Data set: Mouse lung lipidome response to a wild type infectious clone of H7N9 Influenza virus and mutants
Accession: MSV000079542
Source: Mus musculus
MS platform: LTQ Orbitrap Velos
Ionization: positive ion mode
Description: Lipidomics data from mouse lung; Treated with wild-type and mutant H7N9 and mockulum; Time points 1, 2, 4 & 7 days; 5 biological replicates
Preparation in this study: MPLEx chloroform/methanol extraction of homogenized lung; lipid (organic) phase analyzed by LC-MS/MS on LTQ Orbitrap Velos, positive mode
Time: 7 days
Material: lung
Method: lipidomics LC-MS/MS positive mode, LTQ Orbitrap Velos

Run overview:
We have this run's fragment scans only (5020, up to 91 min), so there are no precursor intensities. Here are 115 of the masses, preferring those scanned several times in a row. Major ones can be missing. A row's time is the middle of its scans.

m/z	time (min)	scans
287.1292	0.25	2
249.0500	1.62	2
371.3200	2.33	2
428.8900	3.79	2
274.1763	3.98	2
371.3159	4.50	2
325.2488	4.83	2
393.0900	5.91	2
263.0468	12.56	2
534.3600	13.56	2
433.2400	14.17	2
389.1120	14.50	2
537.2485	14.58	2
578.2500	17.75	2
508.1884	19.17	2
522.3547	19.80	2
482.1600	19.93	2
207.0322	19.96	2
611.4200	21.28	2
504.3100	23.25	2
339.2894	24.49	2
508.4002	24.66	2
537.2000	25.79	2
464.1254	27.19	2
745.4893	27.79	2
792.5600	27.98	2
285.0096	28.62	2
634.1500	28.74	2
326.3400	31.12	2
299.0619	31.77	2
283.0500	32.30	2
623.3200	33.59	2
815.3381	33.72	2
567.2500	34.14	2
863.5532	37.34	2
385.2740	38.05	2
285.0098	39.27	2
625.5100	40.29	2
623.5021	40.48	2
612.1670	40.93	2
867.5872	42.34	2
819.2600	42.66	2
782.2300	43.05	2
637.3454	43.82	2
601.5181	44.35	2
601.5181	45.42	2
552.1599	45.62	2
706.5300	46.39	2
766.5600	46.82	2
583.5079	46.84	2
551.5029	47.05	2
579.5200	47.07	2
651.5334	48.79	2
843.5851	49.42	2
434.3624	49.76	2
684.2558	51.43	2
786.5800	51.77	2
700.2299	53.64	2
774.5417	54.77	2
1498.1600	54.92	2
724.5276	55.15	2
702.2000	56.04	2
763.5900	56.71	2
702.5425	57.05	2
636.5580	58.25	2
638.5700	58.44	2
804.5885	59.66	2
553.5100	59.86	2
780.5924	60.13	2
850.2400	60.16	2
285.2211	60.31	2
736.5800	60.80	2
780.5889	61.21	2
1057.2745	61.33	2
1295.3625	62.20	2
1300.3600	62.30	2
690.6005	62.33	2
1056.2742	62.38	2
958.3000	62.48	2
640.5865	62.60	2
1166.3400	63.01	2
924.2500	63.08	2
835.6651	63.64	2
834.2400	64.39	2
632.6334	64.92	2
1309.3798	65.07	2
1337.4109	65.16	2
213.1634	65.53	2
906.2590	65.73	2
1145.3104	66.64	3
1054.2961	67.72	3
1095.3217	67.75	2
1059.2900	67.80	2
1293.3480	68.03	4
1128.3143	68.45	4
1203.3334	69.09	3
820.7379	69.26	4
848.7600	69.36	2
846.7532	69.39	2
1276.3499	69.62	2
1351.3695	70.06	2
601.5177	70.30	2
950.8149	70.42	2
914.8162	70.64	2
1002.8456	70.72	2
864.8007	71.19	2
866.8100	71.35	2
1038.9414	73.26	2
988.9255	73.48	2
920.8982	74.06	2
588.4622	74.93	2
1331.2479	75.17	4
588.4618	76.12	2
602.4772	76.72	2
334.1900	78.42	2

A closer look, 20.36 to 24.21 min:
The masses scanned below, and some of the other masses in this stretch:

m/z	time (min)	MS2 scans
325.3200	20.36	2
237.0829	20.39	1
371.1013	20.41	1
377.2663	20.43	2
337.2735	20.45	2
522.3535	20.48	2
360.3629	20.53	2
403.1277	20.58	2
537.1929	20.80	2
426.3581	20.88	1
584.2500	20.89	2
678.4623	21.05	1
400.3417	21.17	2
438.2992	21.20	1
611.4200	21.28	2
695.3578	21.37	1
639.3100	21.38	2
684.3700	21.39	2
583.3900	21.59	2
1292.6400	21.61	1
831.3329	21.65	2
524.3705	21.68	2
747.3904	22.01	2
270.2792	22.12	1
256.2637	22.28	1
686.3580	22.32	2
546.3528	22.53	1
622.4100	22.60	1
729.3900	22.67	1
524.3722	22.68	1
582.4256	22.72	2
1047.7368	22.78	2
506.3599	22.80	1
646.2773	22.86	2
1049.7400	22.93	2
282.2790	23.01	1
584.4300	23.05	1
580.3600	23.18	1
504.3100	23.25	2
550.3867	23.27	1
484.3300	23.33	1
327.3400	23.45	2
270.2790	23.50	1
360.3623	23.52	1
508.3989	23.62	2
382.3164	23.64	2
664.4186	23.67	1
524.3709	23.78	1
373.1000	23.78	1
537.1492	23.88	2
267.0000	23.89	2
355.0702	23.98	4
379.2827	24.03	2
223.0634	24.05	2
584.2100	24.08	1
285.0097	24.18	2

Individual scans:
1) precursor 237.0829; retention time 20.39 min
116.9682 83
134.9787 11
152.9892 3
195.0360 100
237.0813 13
Likely inorganic or metal-containing ion.

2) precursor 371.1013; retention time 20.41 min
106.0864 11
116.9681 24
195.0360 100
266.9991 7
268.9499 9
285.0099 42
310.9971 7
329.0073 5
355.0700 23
Likely siloxane background ion.

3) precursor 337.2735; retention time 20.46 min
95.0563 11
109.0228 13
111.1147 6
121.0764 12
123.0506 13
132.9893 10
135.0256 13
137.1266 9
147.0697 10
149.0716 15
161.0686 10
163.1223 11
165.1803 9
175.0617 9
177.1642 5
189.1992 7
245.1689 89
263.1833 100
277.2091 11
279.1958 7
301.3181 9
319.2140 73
Ion formula C21H37O3+; adduct and structure open. This scan alone may not settle the call. Much of the strong signal is not assigned to this ion.

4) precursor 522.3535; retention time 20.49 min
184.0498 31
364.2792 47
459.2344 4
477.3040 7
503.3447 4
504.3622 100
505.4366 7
Ion formula C26H53NO7P+; adduct and structure open. This scan alone may not settle the call. Much of the strong signal is not assigned to this ion.

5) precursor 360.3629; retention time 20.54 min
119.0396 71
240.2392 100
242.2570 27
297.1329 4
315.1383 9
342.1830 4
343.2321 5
Ion formula C25H46N+; adduct and structure open. This scan alone may not settle the call. Much of the strong signal is not assigned to this ion.

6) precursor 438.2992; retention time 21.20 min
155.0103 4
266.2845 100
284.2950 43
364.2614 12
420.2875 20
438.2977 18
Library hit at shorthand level: LPE O-16:1 | C21H44NO6P | [M+H]+. Compound class: ether lysophosphatidylethanolamine.
Fragment ions:
438.2977 C21H45NO6P+ (precursor)
420.2875 C21H43NO5P+ loss of H2O
364.2614 C18H39NO4P+ loss of C3H6O2
284.2950 C18H38NO+
266.2845 C18H36N+
155.0103 C3H8O5P+

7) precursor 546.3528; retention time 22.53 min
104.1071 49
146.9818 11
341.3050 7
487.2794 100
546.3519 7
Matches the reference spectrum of LPC 18:0: C26H54NO7P, ion [M+Na]+. Class: lysophosphatidylcholine.
Fragment ions:
546.3519 C26H54NNaO7P+ (precursor)
487.2794 C23H45NaO7P+ loss of C3H9N
341.3050 C21H41O3+
146.9818 C2H5NaO4P+
104.1071 C5H14NO+

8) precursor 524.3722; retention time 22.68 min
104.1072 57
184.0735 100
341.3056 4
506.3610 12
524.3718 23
Fragments are those of a lysophosphatidylcholine. Mass fits LPC 18:0, C26H54NO7P, as [M+H]+.
Fragment ions:
524.3718 C26H55NO7P+ (precursor)
506.3610 C26H53NO6P+ loss of H2O
184.0735 C5H15NO4P+
104.1072 C5H14NO+

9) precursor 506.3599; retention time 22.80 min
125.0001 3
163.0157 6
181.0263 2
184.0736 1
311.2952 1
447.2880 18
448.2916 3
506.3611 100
C26H52NO6P, seen as [M+H]+: LPC O-18:2. (ether lysophosphatidylcholine).
Fragment ions:
506.3611 C26H53NO6P+ (precursor)
447.2880 C23H44O6P+ loss of C3H9N
184.0736 C5H15NO4P+
181.0263 C5H10O5P+
163.0157 C5H8O4P+
125.0001 C2H6O4P+

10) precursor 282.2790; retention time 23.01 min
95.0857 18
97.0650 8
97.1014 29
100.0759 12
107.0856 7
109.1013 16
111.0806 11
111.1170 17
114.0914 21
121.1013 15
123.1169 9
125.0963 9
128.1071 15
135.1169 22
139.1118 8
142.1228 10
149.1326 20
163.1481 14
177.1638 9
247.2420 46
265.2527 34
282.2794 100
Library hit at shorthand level: FA 18:1 amide | C18H35NO | [M+H]+. (fatty acid amide).
Fragment ions:
282.2794 C18H36NO+ (precursor)
265.2527 C18H33O+ loss of NH3
247.2420 C18H31+ loss of H2O + NH3
149.1326 C11H17+
142.1228 C8H16NO+
139.1118 C9H15O+
135.1169 C10H15+
128.1071 C7H14NO+
125.0963 C8H13O+
123.1169 C9H15+
121.1013 C9H13+
114.0914 C6H12NO+
111.1170 C8H15+
111.0806 C7H11O+
109.1013 C8H13+
107.0856 C8H11+
100.0759 C5H10NO+
97.1014 C7H13+
97.0650 C6H9O+
95.0857 C7H11+

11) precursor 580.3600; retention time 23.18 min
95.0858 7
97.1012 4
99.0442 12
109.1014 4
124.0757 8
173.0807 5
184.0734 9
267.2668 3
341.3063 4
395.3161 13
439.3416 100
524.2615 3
Ion formula C28H55NO9P+; adduct and structure open. Likely class: Glycerophospholipids.
Fragment ions:
439.3416 C26H47O5+
395.3161 C24H43O4+
184.0734 C5H15NO4P+
173.0807 C8H13O4+
124.0757 C7H10NO+
109.1014 C8H13+
99.0442 C5H7O2+
95.0858 C7H11+

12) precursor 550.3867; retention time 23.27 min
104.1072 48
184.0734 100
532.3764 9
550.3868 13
Lipid: LPC 20:1 (C28H56NO7P, [M+H]+).
Fragment ions:
550.3868 C28H57NO7P+ (precursor)
532.3764 C28H55NO6P+ loss of H2O
184.0734 C5H15NO4P+
104.1072 C5H14NO+

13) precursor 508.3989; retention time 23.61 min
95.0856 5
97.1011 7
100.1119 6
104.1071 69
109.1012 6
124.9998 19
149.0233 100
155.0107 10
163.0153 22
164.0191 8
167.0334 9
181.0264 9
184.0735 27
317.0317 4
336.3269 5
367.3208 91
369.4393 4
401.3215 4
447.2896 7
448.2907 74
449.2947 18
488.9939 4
Best ion formula, uncertain: C30H54NO5+. This scan alone may not settle the call.
Fragment ions:
367.3208 C23H43O3+
336.3269 C22H42NO+
167.0334 C8H7O4+
149.0233 C8H5O3+
109.1012 C8H13+
104.1071 C5H14NO+
100.1119 C6H14N+
97.1011 C7H13+
95.0856 C7H11+

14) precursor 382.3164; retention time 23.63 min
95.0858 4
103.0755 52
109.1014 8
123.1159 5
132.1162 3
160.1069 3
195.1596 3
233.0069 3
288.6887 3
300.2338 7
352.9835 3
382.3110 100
Fragments with one fitting formula: 109.1014 C8H13+, 103.0755 C5H11O2+, 95.0858 C7H11+.

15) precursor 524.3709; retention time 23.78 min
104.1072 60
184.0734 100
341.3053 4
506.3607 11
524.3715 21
Lipid: LPC 18:0 (C26H54NO7P, [M+H]+).
Fragment ions:
524.3715 C26H55NO7P+ (precursor)
506.3607 C26H53NO6P+ loss of H2O
184.0734 C5H15NO4P+
104.1072 C5H14NO+

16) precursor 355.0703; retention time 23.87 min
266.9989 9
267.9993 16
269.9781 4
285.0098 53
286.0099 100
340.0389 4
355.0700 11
Likely siloxane background ion. This scan alone may not settle the call.

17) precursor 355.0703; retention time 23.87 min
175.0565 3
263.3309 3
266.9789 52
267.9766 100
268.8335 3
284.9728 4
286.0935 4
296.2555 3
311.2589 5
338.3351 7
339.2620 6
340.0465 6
Likely siloxane background ion. This scan alone may not settle the call.

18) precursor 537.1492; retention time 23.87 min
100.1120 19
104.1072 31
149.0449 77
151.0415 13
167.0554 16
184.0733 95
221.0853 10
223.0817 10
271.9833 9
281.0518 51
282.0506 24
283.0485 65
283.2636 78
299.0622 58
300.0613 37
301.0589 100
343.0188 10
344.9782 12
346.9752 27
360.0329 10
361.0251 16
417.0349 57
Fragments with one fitting formula: 104.1072 C5H14NO+, 100.1120 C6H14N+. Commonly read as 104.1072 (choline), though other structures fit.

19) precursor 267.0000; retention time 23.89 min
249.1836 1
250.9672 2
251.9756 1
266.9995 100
Likely inorganic or metal-containing ion. This scan alone may not settle the call.

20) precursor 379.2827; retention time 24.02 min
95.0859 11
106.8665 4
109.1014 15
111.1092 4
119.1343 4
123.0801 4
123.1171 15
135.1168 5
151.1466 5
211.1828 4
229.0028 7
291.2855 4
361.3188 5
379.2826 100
Fragments with one fitting formula: 135.1168 C10H15+, 123.1171 C9H15+, 109.1014 C8H13+, 95.0859 C7H11+. Candidate ion formulas, none certain: C23H39O4+, score 0.22.

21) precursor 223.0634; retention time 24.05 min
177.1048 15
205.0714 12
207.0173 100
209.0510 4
Likely siloxane background ion. This scan alone may not settle the call.

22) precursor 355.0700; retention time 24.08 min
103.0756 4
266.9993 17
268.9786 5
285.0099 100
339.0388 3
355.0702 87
Likely siloxane background ion.

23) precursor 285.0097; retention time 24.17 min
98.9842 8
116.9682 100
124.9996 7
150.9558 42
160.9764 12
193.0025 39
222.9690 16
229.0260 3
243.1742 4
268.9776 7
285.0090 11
Likely inorganic or metal-containing ion.

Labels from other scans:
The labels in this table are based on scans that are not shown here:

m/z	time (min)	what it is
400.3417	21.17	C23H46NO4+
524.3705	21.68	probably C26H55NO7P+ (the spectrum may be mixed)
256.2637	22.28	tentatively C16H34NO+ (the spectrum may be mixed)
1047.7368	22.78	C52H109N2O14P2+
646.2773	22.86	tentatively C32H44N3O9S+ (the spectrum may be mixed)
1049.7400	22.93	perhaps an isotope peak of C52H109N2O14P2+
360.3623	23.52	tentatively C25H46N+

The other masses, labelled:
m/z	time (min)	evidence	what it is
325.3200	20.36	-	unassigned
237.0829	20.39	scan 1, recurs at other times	probably an inorganic or metal-containing ion (perhaps background, or a peak's tail)
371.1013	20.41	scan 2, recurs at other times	probably a siloxane background ion (perhaps background, or a peak's tail)
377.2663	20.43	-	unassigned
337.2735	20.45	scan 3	probably C21H37O3+ (the spectrum may be mixed)
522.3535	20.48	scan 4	probably C26H53NO7P+ (the spectrum may be mixed)
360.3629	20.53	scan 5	probably C25H46N+ (the spectrum may be mixed)
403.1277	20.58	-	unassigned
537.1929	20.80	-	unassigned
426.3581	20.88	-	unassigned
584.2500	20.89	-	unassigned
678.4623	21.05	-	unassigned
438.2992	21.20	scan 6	putatively LPE O-16:1, C21H44NO6P [M+H]+
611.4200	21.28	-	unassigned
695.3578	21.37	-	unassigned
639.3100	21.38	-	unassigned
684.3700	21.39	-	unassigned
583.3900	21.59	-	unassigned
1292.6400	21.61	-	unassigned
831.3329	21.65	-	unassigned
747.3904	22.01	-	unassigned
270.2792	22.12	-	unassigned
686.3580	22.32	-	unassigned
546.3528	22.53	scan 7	putatively LPC 18:0, C26H54NO7P [M+Na]+
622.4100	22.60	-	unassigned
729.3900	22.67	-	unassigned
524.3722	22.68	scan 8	LPC 18:0, C26H54NO7P [M+H]+
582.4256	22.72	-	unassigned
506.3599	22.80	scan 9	putatively LPC O-18:2, C26H52NO6P [M+H]+
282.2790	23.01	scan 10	putatively FA 18:1 amide, C18H35NO [M+H]+, usually a lab contaminant
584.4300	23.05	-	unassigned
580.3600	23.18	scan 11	C28H55NO9P+
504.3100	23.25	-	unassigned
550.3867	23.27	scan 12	LPC 20:1, C28H56NO7P [M+H]+
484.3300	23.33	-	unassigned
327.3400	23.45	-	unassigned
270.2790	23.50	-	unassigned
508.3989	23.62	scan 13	tentatively C30H54NO5+
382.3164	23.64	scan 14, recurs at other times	unassigned (perhaps background, or a peak's tail)
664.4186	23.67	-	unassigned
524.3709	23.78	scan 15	LPC 18:0, C26H54NO7P [M+H]+
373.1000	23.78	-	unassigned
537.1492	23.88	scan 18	unassigned
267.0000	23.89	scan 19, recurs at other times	probably an inorganic or metal-containing ion (perhaps background, or a peak's tail)
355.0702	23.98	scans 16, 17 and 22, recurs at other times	probably a siloxane background ion (perhaps background, or a peak's tail)
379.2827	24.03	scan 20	unassigned
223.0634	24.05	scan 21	probably a siloxane background ion
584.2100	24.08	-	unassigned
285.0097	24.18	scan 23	probably an inorganic or metal-containing ion